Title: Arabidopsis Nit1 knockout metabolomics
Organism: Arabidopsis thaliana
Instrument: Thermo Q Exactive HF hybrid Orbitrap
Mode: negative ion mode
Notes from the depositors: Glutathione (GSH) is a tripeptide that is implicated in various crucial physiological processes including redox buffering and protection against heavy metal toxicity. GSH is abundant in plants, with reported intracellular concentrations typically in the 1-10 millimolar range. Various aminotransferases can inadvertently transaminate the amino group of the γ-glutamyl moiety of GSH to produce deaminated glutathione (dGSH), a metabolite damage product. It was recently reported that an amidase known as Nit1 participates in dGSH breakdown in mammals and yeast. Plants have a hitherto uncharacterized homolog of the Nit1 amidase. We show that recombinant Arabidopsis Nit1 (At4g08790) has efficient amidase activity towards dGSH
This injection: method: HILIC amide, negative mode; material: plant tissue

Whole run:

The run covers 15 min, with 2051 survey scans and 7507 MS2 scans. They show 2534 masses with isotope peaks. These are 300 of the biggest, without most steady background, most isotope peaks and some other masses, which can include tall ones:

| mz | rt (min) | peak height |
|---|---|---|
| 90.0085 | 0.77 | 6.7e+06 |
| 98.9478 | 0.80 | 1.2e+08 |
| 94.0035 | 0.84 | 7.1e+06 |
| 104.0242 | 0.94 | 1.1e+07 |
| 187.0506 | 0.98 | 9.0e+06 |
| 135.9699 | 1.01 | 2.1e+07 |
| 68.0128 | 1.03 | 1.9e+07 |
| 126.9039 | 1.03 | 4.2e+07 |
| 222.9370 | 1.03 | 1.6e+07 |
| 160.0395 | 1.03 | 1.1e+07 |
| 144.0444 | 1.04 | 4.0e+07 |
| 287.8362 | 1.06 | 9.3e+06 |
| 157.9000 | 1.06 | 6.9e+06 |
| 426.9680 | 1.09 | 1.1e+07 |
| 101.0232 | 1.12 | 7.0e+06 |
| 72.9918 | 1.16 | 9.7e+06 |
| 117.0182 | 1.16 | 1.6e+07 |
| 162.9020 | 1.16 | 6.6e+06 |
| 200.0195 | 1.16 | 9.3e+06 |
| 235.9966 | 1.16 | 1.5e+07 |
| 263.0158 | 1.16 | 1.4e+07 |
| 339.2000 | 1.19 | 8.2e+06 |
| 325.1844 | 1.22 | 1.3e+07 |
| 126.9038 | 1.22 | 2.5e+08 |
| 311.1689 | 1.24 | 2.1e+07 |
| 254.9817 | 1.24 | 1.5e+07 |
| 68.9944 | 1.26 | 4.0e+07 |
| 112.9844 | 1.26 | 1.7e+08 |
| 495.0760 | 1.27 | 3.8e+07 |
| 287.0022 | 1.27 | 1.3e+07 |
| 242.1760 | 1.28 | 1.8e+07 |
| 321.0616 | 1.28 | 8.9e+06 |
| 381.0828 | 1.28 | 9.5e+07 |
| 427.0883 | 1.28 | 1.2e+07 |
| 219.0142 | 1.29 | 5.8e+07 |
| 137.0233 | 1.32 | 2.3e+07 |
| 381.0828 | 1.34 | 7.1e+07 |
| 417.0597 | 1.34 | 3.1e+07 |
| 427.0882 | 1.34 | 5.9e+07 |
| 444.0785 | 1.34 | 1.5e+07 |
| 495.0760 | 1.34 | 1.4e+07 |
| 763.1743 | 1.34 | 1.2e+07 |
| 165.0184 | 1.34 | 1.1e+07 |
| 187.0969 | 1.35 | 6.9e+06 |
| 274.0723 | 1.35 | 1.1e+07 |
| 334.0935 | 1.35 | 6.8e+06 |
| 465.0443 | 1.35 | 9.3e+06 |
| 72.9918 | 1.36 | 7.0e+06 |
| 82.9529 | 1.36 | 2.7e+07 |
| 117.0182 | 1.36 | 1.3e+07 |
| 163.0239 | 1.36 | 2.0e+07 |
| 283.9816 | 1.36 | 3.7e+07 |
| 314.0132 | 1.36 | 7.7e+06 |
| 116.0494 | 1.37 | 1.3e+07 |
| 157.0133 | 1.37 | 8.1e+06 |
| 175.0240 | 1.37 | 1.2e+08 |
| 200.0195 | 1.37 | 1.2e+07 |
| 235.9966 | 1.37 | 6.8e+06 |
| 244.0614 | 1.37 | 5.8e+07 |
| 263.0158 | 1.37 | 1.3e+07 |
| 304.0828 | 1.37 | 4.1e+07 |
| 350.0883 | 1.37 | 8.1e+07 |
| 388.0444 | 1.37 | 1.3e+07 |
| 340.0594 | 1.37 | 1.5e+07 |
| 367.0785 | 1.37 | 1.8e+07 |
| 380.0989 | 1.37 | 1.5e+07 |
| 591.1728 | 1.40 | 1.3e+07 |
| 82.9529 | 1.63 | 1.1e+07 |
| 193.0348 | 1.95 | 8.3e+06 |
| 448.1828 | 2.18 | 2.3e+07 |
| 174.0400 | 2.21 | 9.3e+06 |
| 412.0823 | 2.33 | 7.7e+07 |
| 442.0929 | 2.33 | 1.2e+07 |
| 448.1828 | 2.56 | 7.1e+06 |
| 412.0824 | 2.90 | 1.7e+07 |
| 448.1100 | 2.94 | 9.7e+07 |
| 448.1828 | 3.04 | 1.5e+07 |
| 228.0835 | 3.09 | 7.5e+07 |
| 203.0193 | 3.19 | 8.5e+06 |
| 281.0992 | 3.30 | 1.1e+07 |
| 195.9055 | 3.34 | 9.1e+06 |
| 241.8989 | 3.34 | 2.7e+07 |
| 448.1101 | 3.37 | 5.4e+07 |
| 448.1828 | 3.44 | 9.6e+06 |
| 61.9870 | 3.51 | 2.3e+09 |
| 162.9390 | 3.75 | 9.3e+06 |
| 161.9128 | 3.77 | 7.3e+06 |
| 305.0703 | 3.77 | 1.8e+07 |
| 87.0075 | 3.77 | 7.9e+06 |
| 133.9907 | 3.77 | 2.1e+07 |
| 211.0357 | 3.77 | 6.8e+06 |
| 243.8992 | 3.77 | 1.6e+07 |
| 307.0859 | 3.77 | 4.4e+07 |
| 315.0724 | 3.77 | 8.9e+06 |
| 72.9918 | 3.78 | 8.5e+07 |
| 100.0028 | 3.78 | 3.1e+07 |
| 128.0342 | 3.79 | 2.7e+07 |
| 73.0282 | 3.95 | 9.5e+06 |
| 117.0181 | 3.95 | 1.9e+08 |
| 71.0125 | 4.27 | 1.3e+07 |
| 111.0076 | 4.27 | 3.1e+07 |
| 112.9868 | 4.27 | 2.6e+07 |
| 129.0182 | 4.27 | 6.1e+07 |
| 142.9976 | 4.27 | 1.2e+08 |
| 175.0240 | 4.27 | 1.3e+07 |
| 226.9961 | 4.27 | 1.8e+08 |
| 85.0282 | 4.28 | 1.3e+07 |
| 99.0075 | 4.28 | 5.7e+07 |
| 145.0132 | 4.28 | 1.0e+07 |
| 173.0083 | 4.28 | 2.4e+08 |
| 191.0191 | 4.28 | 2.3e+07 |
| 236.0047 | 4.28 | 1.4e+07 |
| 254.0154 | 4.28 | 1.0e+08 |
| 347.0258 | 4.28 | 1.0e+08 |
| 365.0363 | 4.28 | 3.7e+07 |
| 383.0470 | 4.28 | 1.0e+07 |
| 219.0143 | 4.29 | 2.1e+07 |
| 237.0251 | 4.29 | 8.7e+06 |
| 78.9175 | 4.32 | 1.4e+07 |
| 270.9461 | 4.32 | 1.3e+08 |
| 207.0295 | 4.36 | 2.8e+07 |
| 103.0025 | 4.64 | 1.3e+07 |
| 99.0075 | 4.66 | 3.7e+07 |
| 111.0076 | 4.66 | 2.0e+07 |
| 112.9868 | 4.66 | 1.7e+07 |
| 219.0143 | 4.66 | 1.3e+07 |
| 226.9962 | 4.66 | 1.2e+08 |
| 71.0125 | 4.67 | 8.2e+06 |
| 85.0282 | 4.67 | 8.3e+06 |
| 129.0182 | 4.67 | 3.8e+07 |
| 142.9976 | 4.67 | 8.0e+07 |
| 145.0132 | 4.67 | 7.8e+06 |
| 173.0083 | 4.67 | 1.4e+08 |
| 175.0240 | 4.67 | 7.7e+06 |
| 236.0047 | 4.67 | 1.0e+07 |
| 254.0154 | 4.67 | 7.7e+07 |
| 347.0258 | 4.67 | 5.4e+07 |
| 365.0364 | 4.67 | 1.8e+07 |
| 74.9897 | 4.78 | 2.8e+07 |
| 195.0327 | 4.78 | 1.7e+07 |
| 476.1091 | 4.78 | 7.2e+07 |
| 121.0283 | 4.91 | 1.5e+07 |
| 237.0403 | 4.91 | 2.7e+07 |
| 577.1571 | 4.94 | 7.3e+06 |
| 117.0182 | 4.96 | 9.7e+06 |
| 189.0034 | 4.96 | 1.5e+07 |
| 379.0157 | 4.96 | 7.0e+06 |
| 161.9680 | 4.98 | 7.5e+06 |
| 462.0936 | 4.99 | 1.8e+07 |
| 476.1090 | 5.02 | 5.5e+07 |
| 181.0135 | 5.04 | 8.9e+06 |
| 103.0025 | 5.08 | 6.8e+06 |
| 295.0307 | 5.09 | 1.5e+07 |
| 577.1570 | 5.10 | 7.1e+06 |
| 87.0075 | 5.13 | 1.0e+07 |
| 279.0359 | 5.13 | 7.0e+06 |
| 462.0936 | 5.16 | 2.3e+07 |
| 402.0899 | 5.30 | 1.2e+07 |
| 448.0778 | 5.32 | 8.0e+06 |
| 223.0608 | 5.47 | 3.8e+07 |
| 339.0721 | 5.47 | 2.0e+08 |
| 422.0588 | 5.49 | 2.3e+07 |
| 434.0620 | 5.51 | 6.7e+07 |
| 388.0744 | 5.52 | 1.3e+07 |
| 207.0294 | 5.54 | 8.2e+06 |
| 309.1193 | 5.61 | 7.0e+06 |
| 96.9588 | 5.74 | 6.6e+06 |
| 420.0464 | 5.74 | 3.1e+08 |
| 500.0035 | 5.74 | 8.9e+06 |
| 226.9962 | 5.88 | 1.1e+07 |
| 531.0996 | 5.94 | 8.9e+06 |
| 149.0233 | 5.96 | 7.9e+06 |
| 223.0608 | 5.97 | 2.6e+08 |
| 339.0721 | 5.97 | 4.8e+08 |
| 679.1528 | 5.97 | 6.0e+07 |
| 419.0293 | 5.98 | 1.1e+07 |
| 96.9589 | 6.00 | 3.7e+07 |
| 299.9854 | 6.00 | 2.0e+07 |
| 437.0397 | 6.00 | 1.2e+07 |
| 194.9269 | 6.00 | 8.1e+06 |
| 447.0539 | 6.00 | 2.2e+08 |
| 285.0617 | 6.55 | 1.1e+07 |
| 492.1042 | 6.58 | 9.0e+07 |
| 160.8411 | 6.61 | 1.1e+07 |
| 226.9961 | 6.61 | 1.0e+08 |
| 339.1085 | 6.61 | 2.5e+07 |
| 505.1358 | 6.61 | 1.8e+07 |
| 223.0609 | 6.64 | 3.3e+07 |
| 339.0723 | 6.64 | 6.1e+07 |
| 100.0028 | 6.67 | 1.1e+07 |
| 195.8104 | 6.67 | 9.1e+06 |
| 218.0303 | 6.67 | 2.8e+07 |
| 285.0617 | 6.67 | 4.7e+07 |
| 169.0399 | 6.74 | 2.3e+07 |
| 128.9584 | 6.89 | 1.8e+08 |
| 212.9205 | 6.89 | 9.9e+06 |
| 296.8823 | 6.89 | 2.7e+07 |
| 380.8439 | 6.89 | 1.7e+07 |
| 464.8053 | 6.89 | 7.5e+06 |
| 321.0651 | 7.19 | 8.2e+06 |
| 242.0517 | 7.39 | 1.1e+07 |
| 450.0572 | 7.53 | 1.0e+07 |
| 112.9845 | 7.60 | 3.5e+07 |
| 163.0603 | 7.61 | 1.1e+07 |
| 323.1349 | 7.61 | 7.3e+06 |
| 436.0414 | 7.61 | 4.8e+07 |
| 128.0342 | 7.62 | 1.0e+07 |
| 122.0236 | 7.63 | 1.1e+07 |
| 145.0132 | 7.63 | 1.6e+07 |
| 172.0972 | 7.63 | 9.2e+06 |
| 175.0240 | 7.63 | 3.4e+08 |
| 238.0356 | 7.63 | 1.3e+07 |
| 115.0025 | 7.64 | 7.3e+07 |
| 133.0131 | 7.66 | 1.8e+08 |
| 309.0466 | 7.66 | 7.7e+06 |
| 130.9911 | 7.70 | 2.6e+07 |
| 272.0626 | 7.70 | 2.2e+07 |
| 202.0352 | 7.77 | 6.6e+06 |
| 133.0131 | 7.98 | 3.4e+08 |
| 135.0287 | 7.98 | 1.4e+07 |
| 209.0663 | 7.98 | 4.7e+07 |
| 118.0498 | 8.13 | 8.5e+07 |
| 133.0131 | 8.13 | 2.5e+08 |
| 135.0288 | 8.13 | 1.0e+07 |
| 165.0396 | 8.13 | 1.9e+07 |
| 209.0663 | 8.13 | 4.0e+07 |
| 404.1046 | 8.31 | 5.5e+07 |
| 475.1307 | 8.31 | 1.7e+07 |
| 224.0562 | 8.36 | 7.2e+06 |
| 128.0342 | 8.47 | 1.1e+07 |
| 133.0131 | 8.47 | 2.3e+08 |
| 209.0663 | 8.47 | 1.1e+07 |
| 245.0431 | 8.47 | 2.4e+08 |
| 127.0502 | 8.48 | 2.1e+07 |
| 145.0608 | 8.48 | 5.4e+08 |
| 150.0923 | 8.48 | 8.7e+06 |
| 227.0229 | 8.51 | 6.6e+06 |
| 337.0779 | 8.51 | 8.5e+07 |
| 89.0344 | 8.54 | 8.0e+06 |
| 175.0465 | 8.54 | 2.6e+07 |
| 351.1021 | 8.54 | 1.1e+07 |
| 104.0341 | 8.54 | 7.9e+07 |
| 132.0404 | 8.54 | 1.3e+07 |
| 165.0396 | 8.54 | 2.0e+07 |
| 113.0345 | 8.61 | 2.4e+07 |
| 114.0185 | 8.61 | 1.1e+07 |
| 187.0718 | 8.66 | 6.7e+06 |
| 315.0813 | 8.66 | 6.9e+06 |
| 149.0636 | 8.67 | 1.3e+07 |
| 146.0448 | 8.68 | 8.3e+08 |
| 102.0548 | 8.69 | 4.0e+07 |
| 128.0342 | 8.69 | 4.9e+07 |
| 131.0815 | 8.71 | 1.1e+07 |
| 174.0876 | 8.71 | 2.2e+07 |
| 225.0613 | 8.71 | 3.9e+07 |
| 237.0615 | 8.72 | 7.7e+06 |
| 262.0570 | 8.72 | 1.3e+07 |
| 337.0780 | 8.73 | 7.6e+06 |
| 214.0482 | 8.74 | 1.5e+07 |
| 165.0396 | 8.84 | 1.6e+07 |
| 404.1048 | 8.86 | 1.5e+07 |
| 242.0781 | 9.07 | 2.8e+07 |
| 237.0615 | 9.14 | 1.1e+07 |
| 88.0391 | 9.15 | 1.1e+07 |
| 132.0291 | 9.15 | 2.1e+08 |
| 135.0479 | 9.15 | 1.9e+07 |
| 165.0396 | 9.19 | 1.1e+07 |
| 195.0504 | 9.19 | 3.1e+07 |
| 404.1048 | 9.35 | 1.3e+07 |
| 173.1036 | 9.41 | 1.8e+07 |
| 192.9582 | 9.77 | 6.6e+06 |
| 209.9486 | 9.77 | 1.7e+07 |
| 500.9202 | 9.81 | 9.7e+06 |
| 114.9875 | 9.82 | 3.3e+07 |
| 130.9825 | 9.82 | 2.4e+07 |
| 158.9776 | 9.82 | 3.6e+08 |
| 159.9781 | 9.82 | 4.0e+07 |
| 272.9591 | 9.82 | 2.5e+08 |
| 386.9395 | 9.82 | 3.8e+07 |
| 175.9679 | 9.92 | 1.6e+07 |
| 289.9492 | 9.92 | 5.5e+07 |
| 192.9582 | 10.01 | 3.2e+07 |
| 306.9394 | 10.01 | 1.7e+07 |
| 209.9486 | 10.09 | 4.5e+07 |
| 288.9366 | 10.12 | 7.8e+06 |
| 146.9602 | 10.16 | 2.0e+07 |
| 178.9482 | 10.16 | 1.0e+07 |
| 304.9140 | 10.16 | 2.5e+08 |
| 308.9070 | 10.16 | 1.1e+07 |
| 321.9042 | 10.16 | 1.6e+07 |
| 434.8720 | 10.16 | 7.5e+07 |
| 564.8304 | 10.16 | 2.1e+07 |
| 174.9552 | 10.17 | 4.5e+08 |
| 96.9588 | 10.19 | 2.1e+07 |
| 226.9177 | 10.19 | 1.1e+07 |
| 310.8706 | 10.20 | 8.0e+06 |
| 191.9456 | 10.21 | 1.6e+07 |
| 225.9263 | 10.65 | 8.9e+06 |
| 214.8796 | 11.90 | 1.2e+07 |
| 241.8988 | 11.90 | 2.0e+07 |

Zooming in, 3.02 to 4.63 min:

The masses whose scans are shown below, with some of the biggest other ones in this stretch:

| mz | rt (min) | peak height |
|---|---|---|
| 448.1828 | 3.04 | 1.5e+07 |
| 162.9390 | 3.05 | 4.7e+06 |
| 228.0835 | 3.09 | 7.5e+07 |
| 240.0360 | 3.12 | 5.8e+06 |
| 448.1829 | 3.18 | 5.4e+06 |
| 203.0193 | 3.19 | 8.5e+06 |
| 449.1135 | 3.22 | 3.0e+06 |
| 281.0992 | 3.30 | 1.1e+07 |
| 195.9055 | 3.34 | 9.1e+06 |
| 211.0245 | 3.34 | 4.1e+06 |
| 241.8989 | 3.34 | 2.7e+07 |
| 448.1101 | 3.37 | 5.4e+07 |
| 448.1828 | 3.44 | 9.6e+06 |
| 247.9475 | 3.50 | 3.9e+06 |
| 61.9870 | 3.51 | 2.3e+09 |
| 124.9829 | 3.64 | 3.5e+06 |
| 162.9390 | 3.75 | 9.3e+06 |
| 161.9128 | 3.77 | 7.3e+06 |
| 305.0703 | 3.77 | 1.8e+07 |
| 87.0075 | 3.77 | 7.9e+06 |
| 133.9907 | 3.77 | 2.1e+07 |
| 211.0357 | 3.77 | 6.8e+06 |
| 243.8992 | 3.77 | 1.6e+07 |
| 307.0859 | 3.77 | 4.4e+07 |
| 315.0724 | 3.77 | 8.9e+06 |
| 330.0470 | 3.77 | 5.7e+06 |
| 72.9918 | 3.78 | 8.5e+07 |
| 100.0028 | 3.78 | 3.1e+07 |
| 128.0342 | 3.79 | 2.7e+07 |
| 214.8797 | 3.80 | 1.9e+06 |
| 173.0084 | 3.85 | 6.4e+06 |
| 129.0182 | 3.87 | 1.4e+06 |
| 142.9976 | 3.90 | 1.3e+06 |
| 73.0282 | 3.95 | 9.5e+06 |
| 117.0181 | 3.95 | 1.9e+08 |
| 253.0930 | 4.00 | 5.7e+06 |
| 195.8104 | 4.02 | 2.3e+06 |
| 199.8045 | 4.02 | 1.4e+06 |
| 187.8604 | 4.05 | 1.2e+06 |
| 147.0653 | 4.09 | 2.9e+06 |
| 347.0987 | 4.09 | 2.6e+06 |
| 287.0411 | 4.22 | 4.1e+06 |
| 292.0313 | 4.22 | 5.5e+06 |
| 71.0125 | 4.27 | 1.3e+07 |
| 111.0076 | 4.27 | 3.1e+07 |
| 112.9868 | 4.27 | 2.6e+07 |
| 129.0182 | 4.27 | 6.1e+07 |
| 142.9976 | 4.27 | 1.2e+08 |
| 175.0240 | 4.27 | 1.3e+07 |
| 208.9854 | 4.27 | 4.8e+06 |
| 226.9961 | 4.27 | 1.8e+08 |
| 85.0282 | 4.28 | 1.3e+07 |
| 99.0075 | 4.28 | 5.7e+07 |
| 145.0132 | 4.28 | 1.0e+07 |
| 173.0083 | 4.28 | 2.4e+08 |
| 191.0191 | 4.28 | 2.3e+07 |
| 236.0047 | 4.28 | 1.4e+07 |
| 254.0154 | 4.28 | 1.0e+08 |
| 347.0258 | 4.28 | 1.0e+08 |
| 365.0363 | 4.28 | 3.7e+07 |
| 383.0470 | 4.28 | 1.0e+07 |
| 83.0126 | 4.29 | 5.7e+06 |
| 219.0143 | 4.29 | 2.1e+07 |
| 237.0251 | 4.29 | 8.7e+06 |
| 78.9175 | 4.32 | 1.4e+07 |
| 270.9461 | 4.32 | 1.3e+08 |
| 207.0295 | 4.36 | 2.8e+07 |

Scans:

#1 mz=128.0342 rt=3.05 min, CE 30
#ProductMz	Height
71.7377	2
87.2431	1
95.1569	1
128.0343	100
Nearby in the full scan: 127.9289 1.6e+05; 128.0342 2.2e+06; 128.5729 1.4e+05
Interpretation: Ion formula probably C5H6NO3-. A better scan would help confirm this.

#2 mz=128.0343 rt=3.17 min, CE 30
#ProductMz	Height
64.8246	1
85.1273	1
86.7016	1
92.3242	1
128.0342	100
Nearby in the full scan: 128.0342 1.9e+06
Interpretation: Ion formula probably C5H6NO3-. A better scan would help confirm this.

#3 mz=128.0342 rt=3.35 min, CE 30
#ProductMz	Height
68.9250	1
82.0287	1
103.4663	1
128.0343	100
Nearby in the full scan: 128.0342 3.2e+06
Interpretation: Ion formula C5H6NO3-; adduct and structure open.

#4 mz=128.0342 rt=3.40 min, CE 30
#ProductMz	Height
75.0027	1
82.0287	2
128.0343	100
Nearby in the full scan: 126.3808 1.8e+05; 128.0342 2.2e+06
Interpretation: Ion formula C5H6NO3-; adduct and structure open. A better scan would help confirm this. Confidence 0.96.
Assigned peaks:
  m/z 128.0343 precursor
  m/z 82.0287 C4H4NO-

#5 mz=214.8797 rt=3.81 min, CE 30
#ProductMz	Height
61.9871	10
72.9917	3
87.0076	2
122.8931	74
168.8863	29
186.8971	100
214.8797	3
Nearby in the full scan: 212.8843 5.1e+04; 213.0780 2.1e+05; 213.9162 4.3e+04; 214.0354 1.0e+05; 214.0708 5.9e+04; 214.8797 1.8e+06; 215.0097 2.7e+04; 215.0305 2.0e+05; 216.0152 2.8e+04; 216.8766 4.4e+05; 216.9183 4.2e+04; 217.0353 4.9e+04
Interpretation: Reads as inorganic or metal-containing ion. Confidence 0.80.

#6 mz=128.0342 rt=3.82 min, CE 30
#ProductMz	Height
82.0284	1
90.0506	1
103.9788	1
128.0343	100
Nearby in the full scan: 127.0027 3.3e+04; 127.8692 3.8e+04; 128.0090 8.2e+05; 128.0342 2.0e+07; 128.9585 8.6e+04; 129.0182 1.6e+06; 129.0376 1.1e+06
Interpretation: Ion formula C5H6NO3-; adduct and structure open. A better scan would help confirm this.

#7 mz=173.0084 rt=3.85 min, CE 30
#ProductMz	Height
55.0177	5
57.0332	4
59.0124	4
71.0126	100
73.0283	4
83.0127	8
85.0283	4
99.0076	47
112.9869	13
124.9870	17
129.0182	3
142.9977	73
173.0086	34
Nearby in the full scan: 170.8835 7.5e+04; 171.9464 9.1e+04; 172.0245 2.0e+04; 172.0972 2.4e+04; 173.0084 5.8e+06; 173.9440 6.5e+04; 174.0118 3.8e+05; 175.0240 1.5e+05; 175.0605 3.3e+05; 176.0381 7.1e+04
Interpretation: Neutral formula C6H6O6 ([M-H]-); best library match Dehydroascorbic acid, SMILES O=C1OC(C(O)CO)C(=O)C1=O.
Assigned peaks:
  m/z 173.0086 precursor
  m/z 142.9977 C5H3O5-
  m/z 129.0182 C5H5O4-
  m/z 112.9869 C4HO4-
  m/z 99.0076 C4H3O3-
  m/z 85.0283 C4H5O2-
  m/z 83.0127 C4H3O2-
  m/z 73.0283 C3H5O2-
  m/z 71.0126 C3H3O2-
  m/z 59.0124 C2H3O2- acetate or sugar cross-ring ion
  m/z 57.0332 C3H5O-
  m/z 55.0177 C3H3O-

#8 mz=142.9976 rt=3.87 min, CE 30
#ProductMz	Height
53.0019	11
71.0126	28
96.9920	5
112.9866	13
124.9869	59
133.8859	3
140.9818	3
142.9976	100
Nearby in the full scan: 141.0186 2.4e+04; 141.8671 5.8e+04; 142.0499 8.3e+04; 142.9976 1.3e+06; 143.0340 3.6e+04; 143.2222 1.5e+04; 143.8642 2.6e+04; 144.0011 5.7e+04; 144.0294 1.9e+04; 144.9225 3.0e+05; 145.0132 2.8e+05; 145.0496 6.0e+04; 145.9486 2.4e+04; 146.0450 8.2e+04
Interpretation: Ion formula C5H3O5-; adduct and structure open. Confidence 0.91.
Assigned peaks:
  m/z 142.9976 precursor
  m/z 112.9866 C4HO4-
  m/z 96.9920 C4HO3-
  m/z 71.0126 C3H3O2-
  m/z 53.0019 C3HO-

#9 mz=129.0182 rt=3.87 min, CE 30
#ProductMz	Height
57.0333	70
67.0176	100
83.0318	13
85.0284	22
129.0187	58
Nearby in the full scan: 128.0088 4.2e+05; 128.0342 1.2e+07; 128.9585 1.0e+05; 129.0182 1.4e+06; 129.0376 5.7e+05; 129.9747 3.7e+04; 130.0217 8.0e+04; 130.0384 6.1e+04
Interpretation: Ion formula C5H5O4-; adduct and structure open. Confidence 1.00.
Assigned peaks:
  m/z 129.0187 precursor
  m/z 85.0284 C4H5O2-
  m/z 67.0176 C4H3O-
  m/z 57.0333 C3H5O-

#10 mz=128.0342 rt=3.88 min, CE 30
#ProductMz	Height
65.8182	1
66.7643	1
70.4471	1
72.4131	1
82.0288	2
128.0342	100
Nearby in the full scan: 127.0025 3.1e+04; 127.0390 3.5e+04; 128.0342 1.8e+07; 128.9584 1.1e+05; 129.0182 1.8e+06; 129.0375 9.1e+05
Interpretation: Ion formula C5H6NO3-; adduct and structure open. A better scan would help confirm this.

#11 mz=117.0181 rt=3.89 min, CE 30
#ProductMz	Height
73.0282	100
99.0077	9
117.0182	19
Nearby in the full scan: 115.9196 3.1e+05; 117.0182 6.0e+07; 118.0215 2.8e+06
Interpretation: Ion formula C4H5O4-; adduct and structure open. Confidence 1.00.
Assigned peaks:
  m/z 117.0182 precursor
  m/z 99.0077 C4H3O3-
  m/z 73.0282 C3H5O2-

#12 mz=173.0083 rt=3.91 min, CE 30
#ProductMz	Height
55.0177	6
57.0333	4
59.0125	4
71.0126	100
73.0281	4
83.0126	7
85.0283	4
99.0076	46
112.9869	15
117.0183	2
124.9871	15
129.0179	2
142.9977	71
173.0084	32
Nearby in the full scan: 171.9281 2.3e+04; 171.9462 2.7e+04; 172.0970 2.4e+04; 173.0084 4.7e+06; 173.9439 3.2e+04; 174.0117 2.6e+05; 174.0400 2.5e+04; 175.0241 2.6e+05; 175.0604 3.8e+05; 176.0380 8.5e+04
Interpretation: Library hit: Dehydroascorbic acid; C6H6O6; [M-H]-; O=C1OC(C(O)CO)C(=O)C1=O.
Assigned peaks:
  m/z 173.0084 precursor
  m/z 142.9977 C5H3O5-
  m/z 129.0179 C5H5O4-
  m/z 112.9869 C4HO4-
  m/z 99.0076 C4H3O3-
  m/z 85.0283 C4H5O2-
  m/z 83.0126 C4H3O2-
  m/z 73.0281 C3H5O2-
  m/z 71.0126 C3H3O2-
  m/z 59.0125 C2H3O2- acetate or sugar cross-ring ion
  m/z 57.0333 C3H5O-
  m/z 55.0177 C3H3O-

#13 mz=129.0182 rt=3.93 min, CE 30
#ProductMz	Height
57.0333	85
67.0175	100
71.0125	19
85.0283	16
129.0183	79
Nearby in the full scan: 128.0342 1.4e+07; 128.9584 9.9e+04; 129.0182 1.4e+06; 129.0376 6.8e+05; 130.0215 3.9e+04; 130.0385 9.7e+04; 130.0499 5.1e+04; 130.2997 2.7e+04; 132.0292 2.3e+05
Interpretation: Ion formula C5H5O4-; adduct and structure open. Confidence 1.00.
Assigned peaks:
  m/z 129.0183 precursor
  m/z 85.0283 C4H5O2-
  m/z 71.0125 C3H3O2-
  m/z 67.0175 C4H3O-
  m/z 57.0333 C3H5O-

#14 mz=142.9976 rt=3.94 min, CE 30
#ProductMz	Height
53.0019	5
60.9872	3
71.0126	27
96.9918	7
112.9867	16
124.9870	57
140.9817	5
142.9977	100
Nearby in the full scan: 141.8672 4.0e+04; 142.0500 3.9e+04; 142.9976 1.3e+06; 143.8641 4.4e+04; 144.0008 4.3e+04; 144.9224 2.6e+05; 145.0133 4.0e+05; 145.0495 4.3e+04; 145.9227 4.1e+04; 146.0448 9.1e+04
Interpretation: Ion formula C5H3O5-; adduct and structure open. Confidence 1.00.
Assigned peaks:
  m/z 142.9977 precursor
  m/z 112.9867 C4HO4-
  m/z 96.9918 C4HO3-
  m/z 71.0126 C3H3O2-
  m/z 53.0019 C3HO-

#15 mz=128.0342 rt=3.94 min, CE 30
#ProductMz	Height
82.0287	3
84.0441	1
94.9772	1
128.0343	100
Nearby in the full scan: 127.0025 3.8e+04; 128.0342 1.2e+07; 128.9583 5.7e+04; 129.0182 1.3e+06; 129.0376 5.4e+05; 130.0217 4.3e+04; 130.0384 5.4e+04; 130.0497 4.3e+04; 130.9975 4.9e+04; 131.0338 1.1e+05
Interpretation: Ion formula C5H6NO3-; adduct and structure open. Confidence 0.92.
Assigned peaks:
  m/z 128.0343 precursor
  m/z 84.0441 C4H6NO-
  m/z 82.0287 C4H4NO-

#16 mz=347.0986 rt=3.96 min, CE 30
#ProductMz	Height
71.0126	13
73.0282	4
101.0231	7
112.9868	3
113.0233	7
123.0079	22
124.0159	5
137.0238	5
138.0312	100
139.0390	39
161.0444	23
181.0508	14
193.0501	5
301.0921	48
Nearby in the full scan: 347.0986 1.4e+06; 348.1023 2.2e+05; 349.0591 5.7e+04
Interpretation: Ion formula C14H19O10-; adduct and structure open. Confidence 1.00.
Assigned peaks:
  m/z 301.0921 C13H17O8-
  m/z 193.0501 C10H9O4-
  m/z 161.0444 C6H9O5-
  m/z 139.0390 C7H7O3-
  m/z 138.0312 C7H6O3-•
  m/z 137.0238 C7H5O3-
  m/z 113.0233 C5H5O3-
  m/z 101.0231 C4H5O3-
  m/z 71.0126 C3H3O2-

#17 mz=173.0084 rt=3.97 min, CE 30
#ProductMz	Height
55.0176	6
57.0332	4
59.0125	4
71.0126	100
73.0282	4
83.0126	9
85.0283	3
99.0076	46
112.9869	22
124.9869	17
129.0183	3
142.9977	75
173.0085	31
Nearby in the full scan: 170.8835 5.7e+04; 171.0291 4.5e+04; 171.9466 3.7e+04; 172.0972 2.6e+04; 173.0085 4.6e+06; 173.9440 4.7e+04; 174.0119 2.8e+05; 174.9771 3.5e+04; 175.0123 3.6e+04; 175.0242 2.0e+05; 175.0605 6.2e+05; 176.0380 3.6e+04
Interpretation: [M-H]- of Dehydroascorbic acid (C6H6O6); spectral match. O=C1OC(C(O)CO)C(=O)C1=O.
Assigned peaks:
  m/z 173.0085 precursor
  m/z 142.9977 C5H3O5-
  m/z 129.0183 C5H5O4-
  m/z 112.9869 C4HO4-
  m/z 99.0076 C4H3O3-
  m/z 85.0283 C4H5O2-
  m/z 83.0126 C4H3O2-
  m/z 73.0282 C3H5O2-
  m/z 71.0126 C3H3O2-
  m/z 59.0125 C2H3O2- acetate or sugar cross-ring ion
  m/z 57.0332 C3H5O-
  m/z 55.0176 C3H3O-

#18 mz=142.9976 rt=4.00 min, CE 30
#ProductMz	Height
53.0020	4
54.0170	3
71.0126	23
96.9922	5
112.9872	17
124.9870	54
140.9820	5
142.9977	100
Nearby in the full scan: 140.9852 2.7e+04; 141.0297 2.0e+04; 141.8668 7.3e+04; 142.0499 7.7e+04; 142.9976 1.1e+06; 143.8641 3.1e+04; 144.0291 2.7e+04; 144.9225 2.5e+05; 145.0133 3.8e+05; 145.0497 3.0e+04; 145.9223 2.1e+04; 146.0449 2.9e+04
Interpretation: Ion formula C5H3O5-; adduct and structure open. Confidence 1.00.
Assigned peaks:
  m/z 142.9977 precursor
  m/z 112.9872 C4HO4-
  m/z 96.9922 C4HO3-
  m/z 71.0126 C3H3O2-
  m/z 53.0020 C3HO-

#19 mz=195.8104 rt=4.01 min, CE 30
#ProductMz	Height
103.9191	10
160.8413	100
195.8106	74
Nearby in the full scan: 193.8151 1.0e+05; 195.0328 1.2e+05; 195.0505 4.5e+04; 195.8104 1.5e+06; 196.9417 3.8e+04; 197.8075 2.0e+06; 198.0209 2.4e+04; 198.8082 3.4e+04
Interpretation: Reads as inorganic or metal-containing ion. Confidence 0.80.

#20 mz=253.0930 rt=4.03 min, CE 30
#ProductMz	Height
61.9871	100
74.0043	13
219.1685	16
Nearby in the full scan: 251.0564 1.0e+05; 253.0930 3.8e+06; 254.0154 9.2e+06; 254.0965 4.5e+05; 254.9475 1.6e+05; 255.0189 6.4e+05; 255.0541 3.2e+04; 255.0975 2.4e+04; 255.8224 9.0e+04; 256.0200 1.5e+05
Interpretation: Ion formula probably C9H17O8-. A better scan would help confirm this. Some main peaks are unassigned, so the spectrum may be mixed.

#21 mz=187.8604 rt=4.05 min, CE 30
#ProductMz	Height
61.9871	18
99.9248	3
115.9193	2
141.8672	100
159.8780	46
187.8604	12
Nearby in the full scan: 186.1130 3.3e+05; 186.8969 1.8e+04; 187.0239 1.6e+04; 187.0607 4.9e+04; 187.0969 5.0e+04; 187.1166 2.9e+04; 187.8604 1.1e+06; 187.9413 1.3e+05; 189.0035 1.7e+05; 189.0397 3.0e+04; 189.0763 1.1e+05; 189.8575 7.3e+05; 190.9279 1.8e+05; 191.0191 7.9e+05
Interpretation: Reads as inorganic or metal-containing ion. Confidence 0.80.

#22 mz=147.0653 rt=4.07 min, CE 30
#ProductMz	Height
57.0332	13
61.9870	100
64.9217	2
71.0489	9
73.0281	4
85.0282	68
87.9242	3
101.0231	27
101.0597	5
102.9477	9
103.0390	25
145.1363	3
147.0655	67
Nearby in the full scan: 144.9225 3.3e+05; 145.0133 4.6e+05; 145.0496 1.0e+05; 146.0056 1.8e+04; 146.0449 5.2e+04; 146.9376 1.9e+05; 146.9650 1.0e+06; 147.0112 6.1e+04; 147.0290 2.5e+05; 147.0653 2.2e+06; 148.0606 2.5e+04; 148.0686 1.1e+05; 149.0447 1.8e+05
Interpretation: Ion formula C6H11O4-; adduct and structure open. Confidence 1.00.
Assigned peaks:
  m/z 147.0655 precursor
  m/z 103.0390 C4H7O3-
  m/z 101.0597 C5H9O2-
  m/z 101.0231 C4H5O3-
  m/z 85.0282 C4H5O2-
  m/z 73.0281 C3H5O2-
  m/z 71.0489 C4H7O-
  m/z 57.0332 C3H5O-

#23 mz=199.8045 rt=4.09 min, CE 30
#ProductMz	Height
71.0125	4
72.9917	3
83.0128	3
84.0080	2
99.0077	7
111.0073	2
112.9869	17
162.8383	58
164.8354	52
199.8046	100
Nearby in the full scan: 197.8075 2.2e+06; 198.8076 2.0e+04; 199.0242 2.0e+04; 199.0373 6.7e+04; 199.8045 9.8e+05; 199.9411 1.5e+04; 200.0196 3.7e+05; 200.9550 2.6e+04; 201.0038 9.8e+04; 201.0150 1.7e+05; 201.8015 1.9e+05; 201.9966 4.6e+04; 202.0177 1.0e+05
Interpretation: Reads as inorganic or metal-containing ion. Confidence 0.80.

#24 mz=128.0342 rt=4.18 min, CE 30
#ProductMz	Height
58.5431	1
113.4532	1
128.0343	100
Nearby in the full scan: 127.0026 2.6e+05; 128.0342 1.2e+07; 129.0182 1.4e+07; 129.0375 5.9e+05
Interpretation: Ion formula C5H6NO3-; adduct and structure open. A better scan would help confirm this.

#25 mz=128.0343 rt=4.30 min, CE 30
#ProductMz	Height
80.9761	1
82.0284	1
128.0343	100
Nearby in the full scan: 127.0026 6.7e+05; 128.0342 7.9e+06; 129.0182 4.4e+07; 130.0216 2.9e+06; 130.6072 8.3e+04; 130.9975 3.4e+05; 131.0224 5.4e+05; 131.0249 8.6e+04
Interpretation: Ion formula C5H6NO3-; adduct and structure open. Confidence 0.93. Class: Carboxylic acids and derivatives. A better scan would help confirm this.
Assigned peaks:
  m/z 128.0343 precursor
  m/z 82.0284 C4H4NO-

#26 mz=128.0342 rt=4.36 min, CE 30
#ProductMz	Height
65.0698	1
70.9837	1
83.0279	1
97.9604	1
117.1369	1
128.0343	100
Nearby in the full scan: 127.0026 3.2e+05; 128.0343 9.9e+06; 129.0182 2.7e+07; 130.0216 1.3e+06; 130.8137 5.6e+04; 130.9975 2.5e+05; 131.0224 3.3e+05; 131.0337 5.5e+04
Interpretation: Ion formula C5H6NO3-; adduct and structure open. A better scan would help confirm this.

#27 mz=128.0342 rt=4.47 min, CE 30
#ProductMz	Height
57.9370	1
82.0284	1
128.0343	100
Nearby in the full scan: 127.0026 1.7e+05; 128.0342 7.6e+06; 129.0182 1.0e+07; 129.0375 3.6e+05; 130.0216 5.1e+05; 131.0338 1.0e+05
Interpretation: Ion formula C5H6NO3-; adduct and structure open. Confidence 0.91.
Assigned peaks:
  m/z 128.0343 precursor
  m/z 82.0284 C4H4NO-

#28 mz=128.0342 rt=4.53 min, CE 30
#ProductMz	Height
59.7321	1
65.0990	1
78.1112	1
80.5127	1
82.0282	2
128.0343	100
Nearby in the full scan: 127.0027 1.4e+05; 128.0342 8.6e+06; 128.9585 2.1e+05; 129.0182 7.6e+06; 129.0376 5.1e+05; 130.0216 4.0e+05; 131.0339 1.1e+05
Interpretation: Ion formula probably C5H6NO3-. A better scan would help confirm this.

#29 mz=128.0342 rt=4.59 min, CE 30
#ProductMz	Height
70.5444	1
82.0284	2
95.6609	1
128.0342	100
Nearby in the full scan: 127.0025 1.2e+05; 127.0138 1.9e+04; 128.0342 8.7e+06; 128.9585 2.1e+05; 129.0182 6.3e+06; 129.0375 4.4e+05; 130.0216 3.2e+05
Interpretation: Ion formula C5H6NO3-; adduct and structure open. A better scan would help confirm this.

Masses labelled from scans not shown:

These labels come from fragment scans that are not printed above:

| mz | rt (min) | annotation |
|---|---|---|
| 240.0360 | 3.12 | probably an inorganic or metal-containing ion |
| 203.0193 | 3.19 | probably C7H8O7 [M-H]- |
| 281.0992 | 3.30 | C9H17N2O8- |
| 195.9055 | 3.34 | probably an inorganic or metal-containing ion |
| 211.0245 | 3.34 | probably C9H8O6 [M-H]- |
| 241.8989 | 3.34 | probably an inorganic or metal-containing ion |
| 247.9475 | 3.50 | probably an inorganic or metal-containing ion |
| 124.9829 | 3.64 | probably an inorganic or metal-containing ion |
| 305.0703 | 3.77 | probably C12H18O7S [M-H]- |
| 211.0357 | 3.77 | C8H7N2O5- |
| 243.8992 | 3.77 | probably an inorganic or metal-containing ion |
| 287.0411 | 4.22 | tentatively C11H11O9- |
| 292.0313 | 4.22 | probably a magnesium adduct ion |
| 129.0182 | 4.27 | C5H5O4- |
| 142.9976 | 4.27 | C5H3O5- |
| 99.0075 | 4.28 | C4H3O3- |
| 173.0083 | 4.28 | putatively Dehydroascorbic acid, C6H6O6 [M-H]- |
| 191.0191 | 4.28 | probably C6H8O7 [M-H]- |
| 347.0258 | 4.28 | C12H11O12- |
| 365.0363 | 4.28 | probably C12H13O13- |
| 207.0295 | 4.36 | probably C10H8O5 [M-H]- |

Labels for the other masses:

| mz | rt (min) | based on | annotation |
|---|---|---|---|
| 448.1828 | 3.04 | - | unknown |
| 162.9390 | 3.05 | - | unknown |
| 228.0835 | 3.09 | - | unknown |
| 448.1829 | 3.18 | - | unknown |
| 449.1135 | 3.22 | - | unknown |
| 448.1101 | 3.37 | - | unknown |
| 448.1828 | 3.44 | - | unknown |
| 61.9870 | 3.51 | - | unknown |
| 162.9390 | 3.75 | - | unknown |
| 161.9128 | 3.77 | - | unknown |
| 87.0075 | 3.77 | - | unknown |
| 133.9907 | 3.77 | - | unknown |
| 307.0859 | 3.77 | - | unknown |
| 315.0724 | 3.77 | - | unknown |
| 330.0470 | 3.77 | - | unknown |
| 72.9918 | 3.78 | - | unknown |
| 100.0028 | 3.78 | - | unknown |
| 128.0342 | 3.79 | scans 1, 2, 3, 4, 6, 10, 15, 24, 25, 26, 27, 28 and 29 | tentatively C5H6NO3- |
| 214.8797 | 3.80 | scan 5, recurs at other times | probably an inorganic or metal-containing ion (perhaps background, or a peak's tail) |
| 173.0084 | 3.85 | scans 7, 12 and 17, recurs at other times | putatively Dehydroascorbic acid, C6H6O6 [M-H]- (perhaps background, or a peak's tail) |
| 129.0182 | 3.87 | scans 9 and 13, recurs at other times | C5H5O4- (perhaps background, or a peak's tail) |
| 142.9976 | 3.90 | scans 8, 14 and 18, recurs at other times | C5H3O5- (perhaps background, or a peak's tail) |
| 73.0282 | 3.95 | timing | probably an in-source fragment of the molecule that gives 117.0181 (C4H5O4-) |
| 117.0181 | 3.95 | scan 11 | C4H5O4- |
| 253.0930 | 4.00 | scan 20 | tentatively C9H17O8- (the spectrum may be mixed) |
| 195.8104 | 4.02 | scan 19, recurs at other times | probably an inorganic or metal-containing ion (perhaps background, or a peak's tail) |
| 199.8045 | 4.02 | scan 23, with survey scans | probably an isotope peak of 197.8075 |
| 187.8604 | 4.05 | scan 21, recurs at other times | probably an inorganic or metal-containing ion (perhaps background, or a peak's tail) |
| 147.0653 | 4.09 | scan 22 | C6H11O4- |
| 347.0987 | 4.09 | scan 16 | C14H19O10- |
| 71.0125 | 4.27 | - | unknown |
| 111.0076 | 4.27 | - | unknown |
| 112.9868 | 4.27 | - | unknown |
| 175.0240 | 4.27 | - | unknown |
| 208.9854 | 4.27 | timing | probably [M+Cl]- of the molecule that gives 173.0083 (putatively Dehydroascorbic acid) |
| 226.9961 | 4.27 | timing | probably [M+Cl]- of the molecule that gives 191.0191 (C6H8O7) |
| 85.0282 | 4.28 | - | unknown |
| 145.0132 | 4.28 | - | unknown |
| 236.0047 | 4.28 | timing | probably [M+NO3]- of the molecule that gives 173.0083 (putatively Dehydroascorbic acid) |
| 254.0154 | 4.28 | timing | probably [M+NO3]- of the molecule that gives 191.0191 (C6H8O7) |
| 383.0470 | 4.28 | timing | probably [2M-H]- of the molecule that gives 191.0191 (C6H8O7) |
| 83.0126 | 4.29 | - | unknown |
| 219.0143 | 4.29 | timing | probably [M+HCOO]- of the molecule that gives 173.0083 (putatively Dehydroascorbic acid) |
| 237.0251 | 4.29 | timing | probably [M+HCOO]- of the molecule that gives 191.0191 (C6H8O7) |
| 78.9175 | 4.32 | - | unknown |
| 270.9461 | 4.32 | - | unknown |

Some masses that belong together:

- At 4.28 min, 4 masses probably come from one molecule, putatively Dehydroascorbic acid (C6H6O6): 173.0083 [M-H]-, 219.0143 [M+HCOO]-, 208.9854 [M+Cl]- and 236.0047 [M+NO3]-.
- At 4.28 min, 5 masses probably come from one molecule, C6H8O7: 191.0191 [M-H]-, 237.0251 [M+HCOO]-, 226.9961 [M+Cl]-, 254.0154 [M+NO3]- and 383.0470 [2M-H]-.